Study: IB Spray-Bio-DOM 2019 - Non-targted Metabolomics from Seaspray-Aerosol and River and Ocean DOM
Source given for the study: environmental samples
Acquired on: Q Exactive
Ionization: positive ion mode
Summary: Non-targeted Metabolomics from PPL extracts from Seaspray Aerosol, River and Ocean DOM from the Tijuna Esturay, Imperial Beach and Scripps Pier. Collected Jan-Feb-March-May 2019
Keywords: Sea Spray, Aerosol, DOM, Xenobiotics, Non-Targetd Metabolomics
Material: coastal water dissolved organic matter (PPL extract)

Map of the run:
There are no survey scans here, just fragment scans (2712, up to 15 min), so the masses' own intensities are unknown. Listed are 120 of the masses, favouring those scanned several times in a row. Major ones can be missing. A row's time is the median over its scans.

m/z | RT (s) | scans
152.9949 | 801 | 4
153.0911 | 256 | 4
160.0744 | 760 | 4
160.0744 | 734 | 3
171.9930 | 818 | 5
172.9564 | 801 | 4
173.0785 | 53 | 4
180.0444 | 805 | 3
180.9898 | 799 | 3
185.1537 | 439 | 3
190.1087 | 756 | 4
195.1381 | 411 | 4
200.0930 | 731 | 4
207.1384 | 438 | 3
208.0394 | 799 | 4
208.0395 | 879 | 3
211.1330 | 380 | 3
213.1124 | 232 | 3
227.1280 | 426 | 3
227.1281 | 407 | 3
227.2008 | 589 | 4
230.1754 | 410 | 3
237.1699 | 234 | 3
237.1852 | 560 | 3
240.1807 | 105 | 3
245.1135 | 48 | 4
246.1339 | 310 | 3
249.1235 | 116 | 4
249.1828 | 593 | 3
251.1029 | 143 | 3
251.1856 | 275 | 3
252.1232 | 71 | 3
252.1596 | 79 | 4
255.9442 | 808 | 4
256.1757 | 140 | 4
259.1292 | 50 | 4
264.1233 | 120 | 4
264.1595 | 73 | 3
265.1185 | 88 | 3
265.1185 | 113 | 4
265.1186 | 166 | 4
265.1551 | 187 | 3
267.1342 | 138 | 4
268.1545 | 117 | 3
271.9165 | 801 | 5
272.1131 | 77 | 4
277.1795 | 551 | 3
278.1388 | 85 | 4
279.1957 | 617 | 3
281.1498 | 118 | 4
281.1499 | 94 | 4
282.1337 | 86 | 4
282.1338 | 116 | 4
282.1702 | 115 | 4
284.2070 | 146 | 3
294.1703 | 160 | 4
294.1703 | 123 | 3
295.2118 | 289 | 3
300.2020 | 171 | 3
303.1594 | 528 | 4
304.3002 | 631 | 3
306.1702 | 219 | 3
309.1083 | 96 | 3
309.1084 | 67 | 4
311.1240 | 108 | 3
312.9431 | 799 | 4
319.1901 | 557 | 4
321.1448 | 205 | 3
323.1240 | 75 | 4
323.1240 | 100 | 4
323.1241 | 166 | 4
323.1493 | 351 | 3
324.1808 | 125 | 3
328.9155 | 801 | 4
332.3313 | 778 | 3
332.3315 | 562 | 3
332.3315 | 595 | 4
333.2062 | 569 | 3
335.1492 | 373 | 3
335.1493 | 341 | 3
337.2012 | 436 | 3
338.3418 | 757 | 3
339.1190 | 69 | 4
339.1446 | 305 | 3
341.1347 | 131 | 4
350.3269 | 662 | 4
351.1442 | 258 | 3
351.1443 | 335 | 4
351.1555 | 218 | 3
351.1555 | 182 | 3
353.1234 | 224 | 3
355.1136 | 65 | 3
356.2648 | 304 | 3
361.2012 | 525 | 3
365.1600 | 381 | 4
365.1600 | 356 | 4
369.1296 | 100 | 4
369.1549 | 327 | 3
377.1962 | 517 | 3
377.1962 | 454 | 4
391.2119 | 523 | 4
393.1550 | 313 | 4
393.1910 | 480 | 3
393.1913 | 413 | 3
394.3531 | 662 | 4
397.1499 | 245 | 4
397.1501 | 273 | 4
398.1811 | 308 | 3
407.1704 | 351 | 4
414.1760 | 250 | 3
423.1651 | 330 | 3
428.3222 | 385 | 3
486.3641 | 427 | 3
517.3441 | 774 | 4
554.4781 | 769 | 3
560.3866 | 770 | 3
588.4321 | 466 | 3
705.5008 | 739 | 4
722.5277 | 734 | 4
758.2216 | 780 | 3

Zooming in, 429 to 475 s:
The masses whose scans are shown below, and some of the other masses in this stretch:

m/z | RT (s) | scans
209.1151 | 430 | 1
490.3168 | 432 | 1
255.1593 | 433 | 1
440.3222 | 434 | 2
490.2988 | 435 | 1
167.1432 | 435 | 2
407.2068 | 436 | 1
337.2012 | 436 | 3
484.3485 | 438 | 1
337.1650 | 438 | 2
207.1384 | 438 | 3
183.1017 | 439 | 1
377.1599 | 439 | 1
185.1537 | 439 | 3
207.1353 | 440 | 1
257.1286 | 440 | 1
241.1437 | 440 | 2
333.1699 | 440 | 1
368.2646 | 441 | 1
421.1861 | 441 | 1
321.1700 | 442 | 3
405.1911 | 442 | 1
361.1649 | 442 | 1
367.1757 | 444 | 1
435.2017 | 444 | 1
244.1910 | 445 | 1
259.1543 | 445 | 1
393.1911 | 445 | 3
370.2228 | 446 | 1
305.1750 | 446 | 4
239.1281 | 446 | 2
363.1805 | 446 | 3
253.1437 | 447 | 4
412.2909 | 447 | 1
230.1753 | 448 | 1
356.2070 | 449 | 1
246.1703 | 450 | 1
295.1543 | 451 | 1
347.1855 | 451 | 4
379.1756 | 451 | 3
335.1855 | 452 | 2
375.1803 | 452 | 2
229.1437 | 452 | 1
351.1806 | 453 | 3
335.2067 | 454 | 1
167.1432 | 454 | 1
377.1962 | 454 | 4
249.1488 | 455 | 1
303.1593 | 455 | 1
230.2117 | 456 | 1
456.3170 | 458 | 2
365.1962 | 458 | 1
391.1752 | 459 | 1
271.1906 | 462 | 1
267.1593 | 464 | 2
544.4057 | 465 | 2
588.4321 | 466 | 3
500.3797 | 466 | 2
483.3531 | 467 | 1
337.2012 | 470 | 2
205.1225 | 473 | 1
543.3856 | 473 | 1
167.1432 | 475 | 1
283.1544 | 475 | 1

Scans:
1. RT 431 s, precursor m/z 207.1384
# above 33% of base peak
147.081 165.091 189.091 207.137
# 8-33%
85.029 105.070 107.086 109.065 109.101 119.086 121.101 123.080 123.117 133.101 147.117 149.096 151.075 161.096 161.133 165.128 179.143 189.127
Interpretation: Composition C13H19O2+; not identified further. Confidence 0.99.
Annotated peaks:
m/z 85.029 C4H5O2+
m/z 105.070 C8H9+
m/z 107.086 C8H11+
m/z 109.065 C7H9O+ loss of C6H10O
m/z 109.101 C8H13+ loss of C5H6O2
m/z 119.086 C9H11+ loss of C4H8O2
m/z 121.101 C9H13+ loss of C4H6O2
m/z 123.080 C8H11O+ loss of C5H8O
m/z 123.117 C9H15+ loss of C4H4O2
m/z 133.101 C10H13+ loss of C3H6O2
m/z 147.081 C10H11O+ loss of C3H8O
m/z 147.117 C11H15+ loss of C2H4O2
m/z 149.096 C10H13O+ loss of C3H6O
m/z 151.075 C9H11O2+ loss of C4H8
m/z 161.096 C11H13O+ loss of C2H6O
m/z 161.133 C12H17+ loss of CH2O2
m/z 165.091 C10H13O2+ loss of C3H6
m/z 165.128 C11H17O+ loss of C2H2O
m/z 179.143 C12H19O+ loss of CO
m/z 189.127 C13H17O+ loss of H2O
m/z 207.137 C13H19O2+ (precursor)

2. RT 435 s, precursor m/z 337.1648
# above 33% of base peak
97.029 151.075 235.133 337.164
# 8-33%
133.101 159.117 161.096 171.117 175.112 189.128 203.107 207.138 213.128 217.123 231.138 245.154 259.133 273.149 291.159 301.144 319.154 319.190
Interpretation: Composition C18H25O6+; not identified further. Confidence 1.00.
Annotated peaks:
m/z 97.029 C5H5O2+
m/z 133.101 C10H13+
m/z 151.075 C9H11O2+
m/z 159.117 C12H15+
m/z 161.096 C11H13O+
m/z 171.117 C13H15+
m/z 175.112 C12H15O+
m/z 189.128 C13H17O+
m/z 203.107 C13H15O2+
m/z 207.138 C13H19O2+
m/z 213.128 C15H17O+
m/z 217.123 C14H17O2+
m/z 231.138 C15H19O2+
m/z 235.133 C14H19O3+
m/z 245.154 C16H21O2+ loss of C2H4O4
m/z 259.133 C16H19O3+ loss of C2H6O3
m/z 273.149 C17H21O3+ loss of CH2O2 + H2O
m/z 291.159 C17H23O4+ loss of CH2O2
m/z 301.144 C18H21O4+ loss of 2 H2O
m/z 319.154 C18H23O5+ loss of H2O
m/z 337.164 C18H25O6+ (precursor)

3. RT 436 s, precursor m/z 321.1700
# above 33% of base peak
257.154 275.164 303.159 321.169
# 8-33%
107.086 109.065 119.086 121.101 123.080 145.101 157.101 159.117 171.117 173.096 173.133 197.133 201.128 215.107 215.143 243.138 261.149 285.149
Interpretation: C18H25O5+; most likely C18H24O5 as [M+H]+. No structure assigned. Confidence 0.89.
Annotated peaks:
m/z 107.086 C8H11+
m/z 109.065 C7H9O+
m/z 119.086 C9H11+
m/z 121.101 C9H13+
m/z 123.080 C8H11O+
m/z 145.101 C11H13+
m/z 157.101 C12H13+
m/z 159.117 C12H15+
m/z 171.117 C13H15+
m/z 173.096 C12H13O+
m/z 173.133 C13H17+
m/z 197.133 C15H17+
m/z 201.128 C14H17O+
m/z 215.107 C14H15O2+
m/z 215.143 C15H19O+
m/z 243.138 C16H19O2+ loss of C2H6O3
m/z 257.154 C17H21O2+ loss of CH2O2 + H2O
m/z 261.149 C16H21O3+ loss of C2H4O2
m/z 275.164 C17H23O3+ loss of CH2O2
m/z 285.149 C18H21O3+ loss of 2 H2O
m/z 303.159 C18H23O4+ loss of H2O
m/z 321.169 C18H25O5+ (precursor)

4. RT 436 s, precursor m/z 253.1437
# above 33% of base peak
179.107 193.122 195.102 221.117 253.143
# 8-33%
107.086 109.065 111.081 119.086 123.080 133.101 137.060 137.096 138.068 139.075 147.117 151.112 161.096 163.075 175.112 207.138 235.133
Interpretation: Composition C14H21O4+; not identified further. Confidence 1.00.
Annotated peaks:
m/z 107.086 C8H11+
m/z 109.065 C7H9O+
m/z 111.081 C7H11O+
m/z 119.086 C9H11+
m/z 123.080 C8H11O+
m/z 133.101 C10H13+
m/z 137.060 C8H9O2+
m/z 137.096 C9H13O+
m/z 138.068 C8H10O2+•
m/z 139.075 C8H11O2+
m/z 147.117 C11H15+
m/z 151.112 C10H15O+
m/z 161.096 C11H13O+ loss of C3H8O3
m/z 163.075 C10H11O2+ loss of C4H10O2
m/z 175.112 C12H15O+ loss of C2H6O3
m/z 179.107 C11H15O2+ loss of C3H6O2
m/z 193.122 C12H17O2+ loss of C2H4O2
m/z 195.102 C11H15O3+ loss of C3H6O
m/z 207.138 C13H19O2+ loss of CH2O2
m/z 221.117 C13H17O3+ loss of CH4O
m/z 235.133 C14H19O3+ loss of H2O
m/z 253.143 C14H21O4+ (precursor)

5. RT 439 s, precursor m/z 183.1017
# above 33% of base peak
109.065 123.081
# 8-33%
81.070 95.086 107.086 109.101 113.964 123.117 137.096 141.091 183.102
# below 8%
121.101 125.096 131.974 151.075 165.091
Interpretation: Composition C10H15O3+; not identified further. Confidence 0.99.
Annotated peaks:
m/z 81.070 C6H9+
m/z 95.086 C7H11+ loss of C3H4O3
m/z 107.086 C8H11+ loss of C2H4O3
m/z 109.065 C7H9O+ loss of C3H6O2
m/z 109.101 C8H13+ loss of C2H2O3
m/z 121.101 C9H13+ loss of CH2O3
m/z 123.081 C8H11O+ loss of C2H4O2
m/z 125.096 C8H13O+ loss of C2H2O2
m/z 137.096 C9H13O+ loss of CH2O2
m/z 141.091 C8H13O2+ loss of C2H2O
m/z 151.075 C9H11O2+ loss of CH4O
m/z 165.091 C10H13O2+ loss of H2O
m/z 183.102 C10H15O3+ (precursor)

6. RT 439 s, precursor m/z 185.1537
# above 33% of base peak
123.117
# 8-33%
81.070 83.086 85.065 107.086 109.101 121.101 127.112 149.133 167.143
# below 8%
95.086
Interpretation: Composition C11H21O2+; not identified further. Confidence 1.00.
Annotated peaks:
m/z 81.070 C6H9+
m/z 83.086 C6H11+
m/z 85.065 C5H9O+
m/z 95.086 C7H11+ loss of C4H10O2
m/z 107.086 C8H11+
m/z 109.101 C8H13+ loss of C3H8O2
m/z 121.101 C9H13+
m/z 123.117 C9H15+ loss of C2H6O2
m/z 127.112 C8H15O+ loss of C3H6O
m/z 149.133 C11H17+ loss of 2 H2O
m/z 167.143 C11H19O+ loss of H2O

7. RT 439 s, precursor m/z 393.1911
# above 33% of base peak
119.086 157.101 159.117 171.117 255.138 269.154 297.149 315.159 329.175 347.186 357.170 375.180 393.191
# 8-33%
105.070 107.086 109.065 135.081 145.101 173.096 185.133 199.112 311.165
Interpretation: C21H29O7+; most likely C21H28O7 as [M+H]+. No structure assigned. Confidence 0.76.
Annotated peaks:
m/z 105.070 C8H9+
m/z 107.086 C8H11+
m/z 109.065 C7H9O+
m/z 119.086 C9H11+
m/z 135.081 C9H11O+
m/z 145.101 C11H13+
m/z 157.101 C12H13+
m/z 159.117 C12H15+
m/z 171.117 C13H15+
m/z 173.096 C12H13O+
m/z 185.133 C14H17+
m/z 199.112 C14H15O+
m/z 255.138 C17H19O2+
m/z 269.154 C18H21O2+
m/z 297.149 C19H21O3+
m/z 311.165 C20H23O3+
m/z 315.159 C19H23O4+ loss of C2H6O3
m/z 329.175 C20H25O4+ loss of CH2O2 + H2O
m/z 347.186 C20H27O5+ loss of CH2O2
m/z 357.170 C21H25O5+ loss of 2 H2O
m/z 375.180 C21H27O6+ loss of H2O
m/z 393.191 C21H29O7+ (precursor)

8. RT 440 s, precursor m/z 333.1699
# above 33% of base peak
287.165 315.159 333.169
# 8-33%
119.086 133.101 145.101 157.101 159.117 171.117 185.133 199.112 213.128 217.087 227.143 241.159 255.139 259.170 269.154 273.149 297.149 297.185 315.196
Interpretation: Composition C19H25O5+; not identified further. Confidence 1.00.
Annotated peaks:
m/z 119.086 C9H11+
m/z 133.101 C10H13+
m/z 145.101 C11H13+
m/z 157.101 C12H13+
m/z 159.117 C12H15+
m/z 171.117 C13H15+
m/z 185.133 C14H17+
m/z 199.112 C14H15O+
m/z 213.128 C15H17O+
m/z 217.087 C13H13O3+
m/z 227.143 C16H19O+
m/z 241.159 C17H21O+ loss of C2H4O4
m/z 255.139 C17H19O2+ loss of C2H6O3
m/z 259.170 C17H23O2+ loss of C2H2O3
m/z 269.154 C18H21O2+ loss of CH2O2 + H2O
m/z 273.149 C17H21O3+ loss of C2H4O2
m/z 287.165 C18H23O3+ loss of CH2O2
m/z 297.149 C19H21O3+ loss of 2 H2O
m/z 315.159 C19H23O4+ loss of H2O
m/z 333.169 C19H25O5+ (precursor)

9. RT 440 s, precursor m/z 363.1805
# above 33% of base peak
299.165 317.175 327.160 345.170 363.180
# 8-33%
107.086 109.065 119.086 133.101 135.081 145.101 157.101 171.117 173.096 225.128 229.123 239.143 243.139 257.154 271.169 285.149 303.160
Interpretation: C20H27O6+; most likely C20H26O6 as [M+H]+. No structure assigned. Confidence 0.93.
Annotated peaks:
m/z 107.086 C8H11+
m/z 109.065 C7H9O+
m/z 119.086 C9H11+
m/z 133.101 C10H13+
m/z 135.081 C9H11O+
m/z 145.101 C11H13+
m/z 157.101 C12H13+
m/z 171.117 C13H15+
m/z 173.096 C12H13O+
m/z 225.128 C16H17O+
m/z 229.123 C15H17O2+
m/z 239.143 C17H19O+
m/z 243.139 C16H19O2+
m/z 257.154 C17H21O2+
m/z 271.169 C18H23O2+ loss of C2H4O4
m/z 285.149 C18H21O3+ loss of C2H6O3
m/z 299.165 C19H23O3+ loss of CH2O2 + H2O
m/z 303.160 C18H23O4+ loss of C2H4O2
m/z 317.175 C19H25O4+ loss of CH2O2
m/z 327.160 C20H23O4+ loss of 2 H2O
m/z 345.170 C20H25O5+ loss of H2O
m/z 363.180 C20H27O6+ (precursor)

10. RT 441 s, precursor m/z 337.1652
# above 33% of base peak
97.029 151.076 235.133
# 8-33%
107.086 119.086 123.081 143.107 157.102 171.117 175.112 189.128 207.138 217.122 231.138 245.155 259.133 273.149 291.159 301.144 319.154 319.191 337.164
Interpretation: Composition C18H25O6+; not identified further. Confidence 1.00.
Annotated peaks:
m/z 97.029 C5H5O2+
m/z 107.086 C8H11+
m/z 119.086 C9H11+
m/z 123.081 C8H11O+
m/z 143.107 C8H15O2+
m/z 151.076 C9H11O2+
m/z 157.102 C12H13+
m/z 171.117 C13H15+
m/z 175.112 C12H15O+
m/z 189.128 C13H17O+
m/z 207.138 C13H19O2+
m/z 217.122 C14H17O2+
m/z 231.138 C15H19O2+
m/z 235.133 C14H19O3+
m/z 245.155 C16H21O2+ loss of C2H4O4
m/z 259.133 C16H19O3+ loss of C2H6O3
m/z 273.149 C17H21O3+ loss of CH2O2 + H2O
m/z 291.159 C17H23O4+ loss of CH2O2
m/z 301.144 C18H21O4+ loss of 2 H2O
m/z 319.154 C18H23O5+ loss of H2O
m/z 337.164 C18H25O6+ (precursor)

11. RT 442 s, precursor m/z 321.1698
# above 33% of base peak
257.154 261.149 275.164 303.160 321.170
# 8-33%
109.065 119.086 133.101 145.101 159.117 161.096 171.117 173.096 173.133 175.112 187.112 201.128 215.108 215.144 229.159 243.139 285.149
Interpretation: Composition C18H25O5+; not identified further. Confidence 1.00.
Annotated peaks:
m/z 109.065 C7H9O+
m/z 119.086 C9H11+
m/z 133.101 C10H13+
m/z 145.101 C11H13+
m/z 159.117 C12H15+
m/z 161.096 C11H13O+
m/z 171.117 C13H15+
m/z 173.096 C12H13O+
m/z 173.133 C13H17+
m/z 175.112 C12H15O+
m/z 187.112 C13H15O+
m/z 201.128 C14H17O+
m/z 215.108 C14H15O2+
m/z 215.144 C15H19O+
m/z 229.159 C16H21O+ loss of C2H4O4
m/z 243.139 C16H19O2+ loss of C2H6O3
m/z 257.154 C17H21O2+ loss of CH2O2 + H2O
m/z 261.149 C16H21O3+ loss of C2H4O2
m/z 275.164 C17H23O3+ loss of CH2O2
m/z 285.149 C18H21O3+ loss of 2 H2O
m/z 303.160 C18H23O4+ loss of H2O
m/z 321.170 C18H25O5+ (precursor)

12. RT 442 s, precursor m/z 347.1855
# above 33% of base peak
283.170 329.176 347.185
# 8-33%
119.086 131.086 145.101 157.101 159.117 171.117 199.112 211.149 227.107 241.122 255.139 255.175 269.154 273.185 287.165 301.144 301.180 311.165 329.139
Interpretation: Composition C20H27O5+; not identified further. Confidence 1.00.
Annotated peaks:
m/z 119.086 C9H11+
m/z 131.086 C10H11+
m/z 145.101 C11H13+
m/z 157.101 C12H13+
m/z 159.117 C12H15+
m/z 171.117 C13H15+
m/z 199.112 C14H15O+
m/z 211.149 C16H19+
m/z 227.107 C15H15O2+
m/z 241.122 C16H17O2+
m/z 255.139 C17H19O2+ loss of C3H8O3
m/z 255.175 C18H23O+ loss of C2H4O4
m/z 269.154 C18H21O2+ loss of C2H6O3
m/z 273.185 C18H25O2+ loss of C2H2O3
m/z 283.170 C19H23O2+ loss of CH2O2 + H2O
m/z 287.165 C18H23O3+ loss of C2H4O2
m/z 301.144 C18H21O4+ loss of C2H6O
m/z 301.180 C19H25O3+ loss of CH2O2
m/z 311.165 C20H23O3+ loss of 2 H2O
m/z 329.176 C20H25O4+ loss of H2O
m/z 347.185 C20H27O5+ (precursor)

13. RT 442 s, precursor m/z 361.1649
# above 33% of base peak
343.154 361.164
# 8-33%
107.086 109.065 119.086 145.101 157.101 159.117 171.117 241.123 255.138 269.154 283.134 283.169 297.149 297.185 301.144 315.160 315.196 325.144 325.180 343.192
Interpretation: Composition C20H25O6+; not identified further. Confidence 1.00.
Annotated peaks:
m/z 107.086 C8H11+
m/z 109.065 C7H9O+
m/z 119.086 C9H11+
m/z 145.101 C11H13+
m/z 157.101 C12H13+
m/z 159.117 C12H15+
m/z 171.117 C13H15+
m/z 241.123 C16H17O2+
m/z 255.138 C17H19O2+
m/z 269.154 C18H21O2+ loss of C2H4O4
m/z 283.134 C18H19O3+ loss of C2H6O3
m/z 283.169 C19H23O2+ loss of CH2O4
m/z 297.149 C19H21O3+ loss of CH2O2 + H2O
m/z 301.144 C18H21O4+ loss of C2H4O2
m/z 315.160 C19H23O4+ loss of CH2O2
m/z 325.144 C20H21O4+ loss of 2 H2O
m/z 343.154 C20H23O5+ loss of H2O
m/z 361.164 C20H25O6+ (precursor)

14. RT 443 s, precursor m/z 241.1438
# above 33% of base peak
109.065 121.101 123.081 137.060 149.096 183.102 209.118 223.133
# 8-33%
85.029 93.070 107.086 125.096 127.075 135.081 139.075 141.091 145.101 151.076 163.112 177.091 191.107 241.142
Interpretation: Composition C13H21O4+; not identified further. Confidence 1.00.
Annotated peaks:
m/z 85.029 C4H5O2+
m/z 93.070 C7H9+
m/z 107.086 C8H11+
m/z 109.065 C7H9O+
m/z 121.101 C9H13+
m/z 123.081 C8H11O+
m/z 125.096 C8H13O+
m/z 127.075 C7H11O2+
m/z 135.081 C9H11O+
m/z 137.060 C8H9O2+
m/z 139.075 C8H11O2+
m/z 141.091 C8H13O2+
m/z 145.101 C11H13+
m/z 149.096 C10H13O+ loss of C3H8O3
m/z 151.076 C9H11O2+ loss of C4H10O2
m/z 163.112 C11H15O+ loss of C2H6O3
m/z 177.091 C11H13O2+
m/z 183.102 C10H15O3+ loss of C3H6O
m/z 191.107 C12H15O2+
m/z 209.118 C12H17O3+ loss of CH4O
m/z 223.133 C13H19O3+ loss of H2O
m/z 241.142 C13H21O4+ (precursor)

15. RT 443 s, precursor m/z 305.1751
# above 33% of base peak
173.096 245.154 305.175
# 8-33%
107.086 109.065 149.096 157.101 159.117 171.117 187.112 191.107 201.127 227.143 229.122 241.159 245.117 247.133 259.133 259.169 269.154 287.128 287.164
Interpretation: Composition C18H25O4+; not identified further. Confidence 1.00.
Annotated peaks:
m/z 107.086 C8H11+
m/z 109.065 C7H9O+
m/z 149.096 C10H13O+
m/z 157.101 C12H13+
m/z 159.117 C12H15+
m/z 171.117 C13H15+
m/z 173.096 C12H13O+
m/z 187.112 C13H15O+
m/z 191.107 C12H15O2+
m/z 201.127 C14H17O+
m/z 227.143 C16H19O+ loss of C2H6O3
m/z 229.122 C15H17O2+ loss of C3H8O2
m/z 241.159 C17H21O+ loss of CH2O2 + H2O
m/z 245.117 C15H17O3+ loss of C3H8O
m/z 245.154 C16H21O2+ loss of C2H4O2
m/z 247.133 C15H19O3+ loss of C3H6O
m/z 259.133 C16H19O3+ loss of C2H6O
m/z 259.169 C17H23O2+ loss of CH2O2
m/z 269.154 C18H21O2+ loss of 2 H2O
m/z 287.164 C18H23O3+ loss of H2O
m/z 305.175 C18H25O4+ (precursor)

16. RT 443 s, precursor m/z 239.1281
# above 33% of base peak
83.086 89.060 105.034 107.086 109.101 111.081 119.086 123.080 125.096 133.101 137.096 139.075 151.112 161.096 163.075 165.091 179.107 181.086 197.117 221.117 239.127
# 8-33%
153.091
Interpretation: C13H19O4+; most likely C13H18O4 as [M+H]+. No structure assigned. Confidence 0.96.
Annotated peaks:
m/z 83.086 C6H11+
m/z 89.060 C4H9O2+
m/z 105.034 C7H5O+
m/z 107.086 C8H11+
m/z 109.101 C8H13+
m/z 111.081 C7H11O+
m/z 119.086 C9H11+
m/z 123.080 C8H11O+
m/z 125.096 C8H13O+
m/z 133.101 C10H13+
m/z 137.096 C9H13O+
m/z 139.075 C8H11O2+
m/z 151.112 C10H15O+ loss of C3H4O3
m/z 153.091 C9H13O2+ loss of C4H6O2
m/z 161.096 C11H13O+ loss of C2H6O3
m/z 163.075 C10H11O2+ loss of C3H8O2
m/z 165.091 C10H13O2+ loss of C3H6O2
m/z 179.107 C11H15O2+ loss of C2H4O2
m/z 181.086 C10H13O3+ loss of C3H6O
m/z 197.117 C11H17O3+ loss of C2H2O
m/z 221.117 C13H17O3+ loss of H2O
m/z 239.127 C13H19O4+ (precursor)

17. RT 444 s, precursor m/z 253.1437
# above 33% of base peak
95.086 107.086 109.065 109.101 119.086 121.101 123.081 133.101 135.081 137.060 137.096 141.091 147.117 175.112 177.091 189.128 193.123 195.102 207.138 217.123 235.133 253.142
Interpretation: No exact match. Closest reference: artemisinin, CC1CCC2C(C)C(=O)OC3OC4(C)CCC1C32OO4 ([M+H-H2O]+ 265.1434), shifted by -12.0000 (-C). That gives C14H21O4+. The link is tentative.
Annotated peaks:
m/z 95.086 C7H11+
m/z 107.086 C8H11+
m/z 109.065 C7H9O+
m/z 109.101 C8H13+
m/z 119.086 C9H11+
m/z 121.101 C9H13+
m/z 123.081 C8H11O+
m/z 133.101 C10H13+
m/z 135.081 C9H11O+
m/z 137.096 C9H13O+
m/z 147.117 C11H15+
m/z 175.112 C12H15O+ loss of C2H6O3
m/z 177.091 C11H13O2+ loss of C3H8O2
m/z 189.128 C13H17O+ loss of CH2O2 + H2O
m/z 193.123 C12H17O2+ loss of C2H4O2
m/z 195.102 C11H15O3+ loss of C3H6O
m/z 207.138 C13H19O2+ loss of CH2O2
m/z 217.123 C14H17O2+ loss of 2 H2O
m/z 235.133 C14H19O3+ loss of H2O
m/z 253.142 C14H21O4+ (precursor)

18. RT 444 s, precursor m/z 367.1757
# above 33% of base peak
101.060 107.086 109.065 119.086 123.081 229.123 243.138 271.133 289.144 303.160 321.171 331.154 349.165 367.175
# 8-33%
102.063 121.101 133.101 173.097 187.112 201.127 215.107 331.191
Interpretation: Composition C19H27O7+; not identified further. Confidence 1.00.
Annotated peaks:
m/z 101.060 C5H9O2+
m/z 107.086 C8H11+
m/z 109.065 C7H9O+
m/z 119.086 C9H11+
m/z 121.101 C9H13+
m/z 123.081 C8H11O+
m/z 133.101 C10H13+
m/z 173.097 C12H13O+
m/z 187.112 C13H15O+
m/z 201.127 C14H17O+
m/z 215.107 C14H15O2+
m/z 229.123 C15H17O2+
m/z 243.138 C16H19O2+
m/z 271.133 C17H19O3+
m/z 289.144 C17H21O4+ loss of C2H6O3
m/z 303.160 C18H23O4+ loss of CH2O2 + H2O
m/z 321.171 C18H25O5+ loss of CH2O2
m/z 331.154 C19H23O5+ loss of 2 H2O
m/z 349.165 C19H25O6+ loss of H2O
m/z 367.175 C19H27O7+ (precursor)

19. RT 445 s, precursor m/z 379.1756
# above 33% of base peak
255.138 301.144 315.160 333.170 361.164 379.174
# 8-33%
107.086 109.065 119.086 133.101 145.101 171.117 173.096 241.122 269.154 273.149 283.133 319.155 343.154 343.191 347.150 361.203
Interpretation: C20H27O7+; most likely C20H26O7 as [M+H]+. No structure assigned. Confidence 0.94.
Annotated peaks:
m/z 107.086 C8H11+
m/z 109.065 C7H9O+
m/z 119.086 C9H11+
m/z 133.101 C10H13+
m/z 145.101 C11H13+
m/z 171.117 C13H15+
m/z 173.096 C12H13O+
m/z 241.122 C16H17O2+
m/z 255.138 C17H19O2+
m/z 269.154 C18H21O2+
m/z 273.149 C17H21O3+
m/z 283.133 C18H19O3+
m/z 301.144 C18H21O4+ loss of C2H6O3
m/z 315.160 C19H23O4+ loss of CH2O2 + H2O
m/z 319.155 C18H23O5+ loss of C2H4O2
m/z 333.170 C19H25O5+ loss of CH2O2
m/z 343.154 C20H23O5+ loss of 2 H2O
m/z 347.150 C19H23O6+ loss of CH4O
m/z 361.164 C20H25O6+ loss of H2O
m/z 379.174 C20H27O7+ (precursor)

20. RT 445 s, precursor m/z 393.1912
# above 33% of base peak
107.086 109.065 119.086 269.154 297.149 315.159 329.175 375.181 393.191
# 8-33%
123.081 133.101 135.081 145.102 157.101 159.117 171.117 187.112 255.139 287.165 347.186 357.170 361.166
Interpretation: C21H29O7+; most likely C21H28O7 as [M+H]+. No structure assigned. Confidence 0.88.
Annotated peaks:
m/z 107.086 C8H11+
m/z 109.065 C7H9O+
m/z 119.086 C9H11+
m/z 123.081 C8H11O+
m/z 133.101 C10H13+
m/z 135.081 C9H11O+
m/z 145.102 C11H13+
m/z 157.101 C12H13+
m/z 159.117 C12H15+
m/z 171.117 C13H15+
m/z 187.112 C13H15O+
m/z 255.139 C17H19O2+
m/z 269.154 C18H21O2+
m/z 287.165 C18H23O3+
m/z 297.149 C19H21O3+
m/z 315.159 C19H23O4+ loss of C2H6O3
m/z 329.175 C20H25O4+ loss of CH2O2 + H2O
m/z 347.186 C20H27O5+ loss of CH2O2
m/z 357.170 C21H25O5+ loss of 2 H2O
m/z 361.166 C20H25O6+ loss of CH4O
m/z 375.181 C21H27O6+ loss of H2O
m/z 393.191 C21H29O7+ (precursor)

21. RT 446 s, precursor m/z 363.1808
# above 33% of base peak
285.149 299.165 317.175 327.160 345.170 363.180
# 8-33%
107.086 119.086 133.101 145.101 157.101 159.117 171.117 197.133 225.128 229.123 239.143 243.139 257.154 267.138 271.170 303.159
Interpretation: C20H27O6+; most likely C20H26O6 as [M+H]+. No structure assigned. Confidence 0.93.
Annotated peaks:
m/z 107.086 C8H11+
m/z 119.086 C9H11+
m/z 133.101 C10H13+
m/z 145.101 C11H13+
m/z 157.101 C12H13+
m/z 159.117 C12H15+
m/z 171.117 C13H15+
m/z 197.133 C15H17+
m/z 225.128 C16H17O+
m/z 229.123 C15H17O2+
m/z 239.143 C17H19O+
m/z 243.139 C16H19O2+
m/z 257.154 C17H21O2+
m/z 267.138 C18H19O2+
m/z 271.170 C18H23O2+ loss of C2H4O4
m/z 285.149 C18H21O3+ loss of C2H6O3
m/z 299.165 C19H23O3+ loss of CH2O2 + H2O
m/z 303.159 C18H23O4+ loss of C2H4O2
m/z 317.175 C19H25O4+ loss of CH2O2
m/z 327.160 C20H23O4+ loss of 2 H2O
m/z 345.170 C20H25O5+ loss of H2O
m/z 363.180 C20H27O6+ (precursor)

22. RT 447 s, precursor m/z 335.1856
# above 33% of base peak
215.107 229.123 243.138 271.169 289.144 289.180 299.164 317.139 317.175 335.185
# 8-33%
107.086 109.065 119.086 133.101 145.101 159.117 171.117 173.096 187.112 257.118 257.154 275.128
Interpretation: Composition C19H27O5+; not identified further. Confidence 1.00.
Annotated peaks:
m/z 107.086 C8H11+
m/z 109.065 C7H9O+
m/z 119.086 C9H11+
m/z 133.101 C10H13+
m/z 145.101 C11H13+
m/z 159.117 C12H15+
m/z 171.117 C13H15+
m/z 173.096 C12H13O+
m/z 187.112 C13H15O+
m/z 215.107 C14H15O2+
m/z 229.123 C15H17O2+
m/z 243.138 C16H19O2+ loss of C3H8O3
m/z 257.118 C16H17O3+
m/z 257.154 C17H21O2+ loss of C2H6O3
m/z 271.169 C18H23O2+ loss of CH2O2 + H2O
m/z 275.128 C16H19O4+ loss of C3H8O
m/z 289.144 C17H21O4+ loss of C2H6O
m/z 289.180 C18H25O3+ loss of CH2O2
m/z 299.164 C19H23O3+ loss of 2 H2O
m/z 317.175 C19H25O4+ loss of H2O
m/z 335.185 C19H27O5+ (precursor)

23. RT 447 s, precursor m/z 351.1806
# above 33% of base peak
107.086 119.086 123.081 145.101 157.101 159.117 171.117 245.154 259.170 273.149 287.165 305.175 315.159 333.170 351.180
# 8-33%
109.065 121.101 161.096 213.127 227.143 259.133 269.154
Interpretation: C19H27O6+; most likely C19H26O6 as [M+H]+. No structure assigned. Confidence 0.91.
Annotated peaks:
m/z 107.086 C8H11+
m/z 109.065 C7H9O+
m/z 119.086 C9H11+
m/z 121.101 C9H13+
m/z 123.081 C8H11O+
m/z 145.101 C11H13+
m/z 157.101 C12H13+
m/z 159.117 C12H15+
m/z 161.096 C11H13O+
m/z 171.117 C13H15+
m/z 213.127 C15H17O+
m/z 227.143 C16H19O+
m/z 245.154 C16H21O2+
m/z 259.133 C16H19O3+ loss of C3H8O3
m/z 259.170 C17H23O2+ loss of C2H4O4
m/z 269.154 C18H21O2+
m/z 273.149 C17H21O3+ loss of C2H6O3
m/z 287.165 C18H23O3+ loss of CH2O2 + H2O
m/z 305.175 C18H25O4+ loss of CH2O2
m/z 315.159 C19H23O4+ loss of 2 H2O
m/z 333.170 C19H25O5+ loss of H2O
m/z 351.180 C19H27O6+ (precursor)

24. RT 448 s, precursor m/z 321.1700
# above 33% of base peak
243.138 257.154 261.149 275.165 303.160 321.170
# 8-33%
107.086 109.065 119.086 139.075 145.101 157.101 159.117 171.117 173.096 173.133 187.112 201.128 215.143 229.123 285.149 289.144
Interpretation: Composition C18H25O5+; not identified further. Confidence 1.00.
Annotated peaks:
m/z 107.086 C8H11+
m/z 109.065 C7H9O+
m/z 119.086 C9H11+
m/z 139.075 C8H11O2+
m/z 145.101 C11H13+
m/z 157.101 C12H13+
m/z 159.117 C12H15+
m/z 171.117 C13H15+
m/z 173.096 C12H13O+
m/z 173.133 C13H17+
m/z 187.112 C13H15O+
m/z 201.128 C14H17O+
m/z 215.143 C15H19O+
m/z 229.123 C15H17O2+ loss of C3H8O3
m/z 243.138 C16H19O2+ loss of C2H6O3
m/z 257.154 C17H21O2+ loss of CH2O2 + H2O
m/z 261.149 C16H21O3+ loss of C2H4O2
m/z 275.165 C17H23O3+ loss of CH2O2
m/z 285.149 C18H21O3+ loss of 2 H2O
m/z 289.144 C17H21O4+ loss of CH4O
m/z 303.160 C18H23O4+ loss of H2O
m/z 321.170 C18H25O5+ (precursor)

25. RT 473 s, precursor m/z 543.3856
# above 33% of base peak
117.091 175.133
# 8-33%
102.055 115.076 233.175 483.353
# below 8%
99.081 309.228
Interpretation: Fragments with one fitting formula: 117.091 C6H13O2+, 115.076 C6H11O2+, 102.055 C4H8NO2+. No formula scored well. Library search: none.

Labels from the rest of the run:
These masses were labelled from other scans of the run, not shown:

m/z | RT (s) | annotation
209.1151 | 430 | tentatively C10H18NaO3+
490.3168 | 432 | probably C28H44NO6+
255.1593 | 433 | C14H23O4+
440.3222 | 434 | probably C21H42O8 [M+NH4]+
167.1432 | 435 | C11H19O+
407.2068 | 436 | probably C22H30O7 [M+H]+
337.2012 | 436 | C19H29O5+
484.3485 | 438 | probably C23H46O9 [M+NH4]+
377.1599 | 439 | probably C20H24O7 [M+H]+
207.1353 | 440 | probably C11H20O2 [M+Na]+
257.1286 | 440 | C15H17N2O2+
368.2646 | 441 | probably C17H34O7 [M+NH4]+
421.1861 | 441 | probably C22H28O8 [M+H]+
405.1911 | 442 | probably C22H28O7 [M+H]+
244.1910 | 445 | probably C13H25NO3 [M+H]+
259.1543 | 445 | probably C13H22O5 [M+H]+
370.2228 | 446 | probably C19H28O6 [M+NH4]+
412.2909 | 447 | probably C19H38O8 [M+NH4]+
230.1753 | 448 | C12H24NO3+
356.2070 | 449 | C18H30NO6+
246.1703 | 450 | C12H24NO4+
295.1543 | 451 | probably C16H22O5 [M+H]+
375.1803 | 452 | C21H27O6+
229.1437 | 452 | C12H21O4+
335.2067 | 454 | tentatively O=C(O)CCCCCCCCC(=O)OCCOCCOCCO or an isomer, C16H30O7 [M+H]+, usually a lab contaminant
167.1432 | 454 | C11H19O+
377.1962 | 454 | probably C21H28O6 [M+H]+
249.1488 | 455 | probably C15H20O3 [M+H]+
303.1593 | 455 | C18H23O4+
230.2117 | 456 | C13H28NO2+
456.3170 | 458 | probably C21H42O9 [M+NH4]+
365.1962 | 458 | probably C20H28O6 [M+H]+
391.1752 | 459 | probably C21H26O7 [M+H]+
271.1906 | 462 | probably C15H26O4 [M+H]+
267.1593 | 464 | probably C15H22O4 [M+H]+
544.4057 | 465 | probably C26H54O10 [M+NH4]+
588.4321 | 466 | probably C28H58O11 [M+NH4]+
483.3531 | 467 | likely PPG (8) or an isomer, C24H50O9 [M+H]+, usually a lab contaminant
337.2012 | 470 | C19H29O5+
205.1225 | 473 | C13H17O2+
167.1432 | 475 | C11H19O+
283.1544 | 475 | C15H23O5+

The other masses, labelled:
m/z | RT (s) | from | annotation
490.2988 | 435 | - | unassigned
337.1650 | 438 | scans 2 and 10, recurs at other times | C18H25O6+ (perhaps background, or a peak's tail)
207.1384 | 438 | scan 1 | C13H19O2+
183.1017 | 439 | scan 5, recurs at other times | C10H15O3+ (perhaps background, or a peak's tail)
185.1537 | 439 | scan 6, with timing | probably [M+H]+ of the molecule that gives 207.1353 (C11H20O2)
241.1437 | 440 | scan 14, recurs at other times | C13H21O4+ (perhaps background, or a peak's tail)
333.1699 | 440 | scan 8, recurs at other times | C19H25O5+ (perhaps background, or a peak's tail)
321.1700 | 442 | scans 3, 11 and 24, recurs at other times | probably C18H24O5 [M+H]+ (perhaps background, or a peak's tail)
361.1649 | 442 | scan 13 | C20H25O6+
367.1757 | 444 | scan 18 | C19H27O7+
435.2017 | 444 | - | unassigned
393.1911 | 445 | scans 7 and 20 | probably C21H28O7 [M+H]+
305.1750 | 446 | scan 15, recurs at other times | C18H25O4+ (perhaps background, or a peak's tail)
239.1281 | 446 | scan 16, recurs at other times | probably C13H18O4 [M+H]+ (perhaps background, or a peak's tail)
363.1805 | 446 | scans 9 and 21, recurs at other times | probably C20H26O6 [M+H]+ (perhaps background, or a peak's tail)
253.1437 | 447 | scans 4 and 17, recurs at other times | C14H21O4+ (perhaps background, or a peak's tail)
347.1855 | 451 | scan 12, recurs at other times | C20H27O5+ (perhaps background, or a peak's tail)
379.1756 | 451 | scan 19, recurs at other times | probably C20H26O7 [M+H]+ (perhaps background, or a peak's tail)
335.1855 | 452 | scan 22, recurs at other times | C19H27O5+ (perhaps background, or a peak's tail)
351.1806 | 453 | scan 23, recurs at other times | probably C19H26O6 [M+H]+ (perhaps background, or a peak's tail)
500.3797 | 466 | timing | probably [M+NH4]+ of the molecule that gives 483.3531 (likely PPG (8) or an isomer), usually a lab contaminant
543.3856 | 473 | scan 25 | unassigned

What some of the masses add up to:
- At 440 s, 2 masses probably come from one molecule, C11H20O2: 207.1353 [M+Na]+ and 185.1537 [M+H]+.
- At 467 s, 2 masses probably come from one molecule, likely PPG (8) or an isomer (C24H50O9), usually a lab contaminant: 483.3531 [M+H]+ and 500.3797 [M+NH4]+.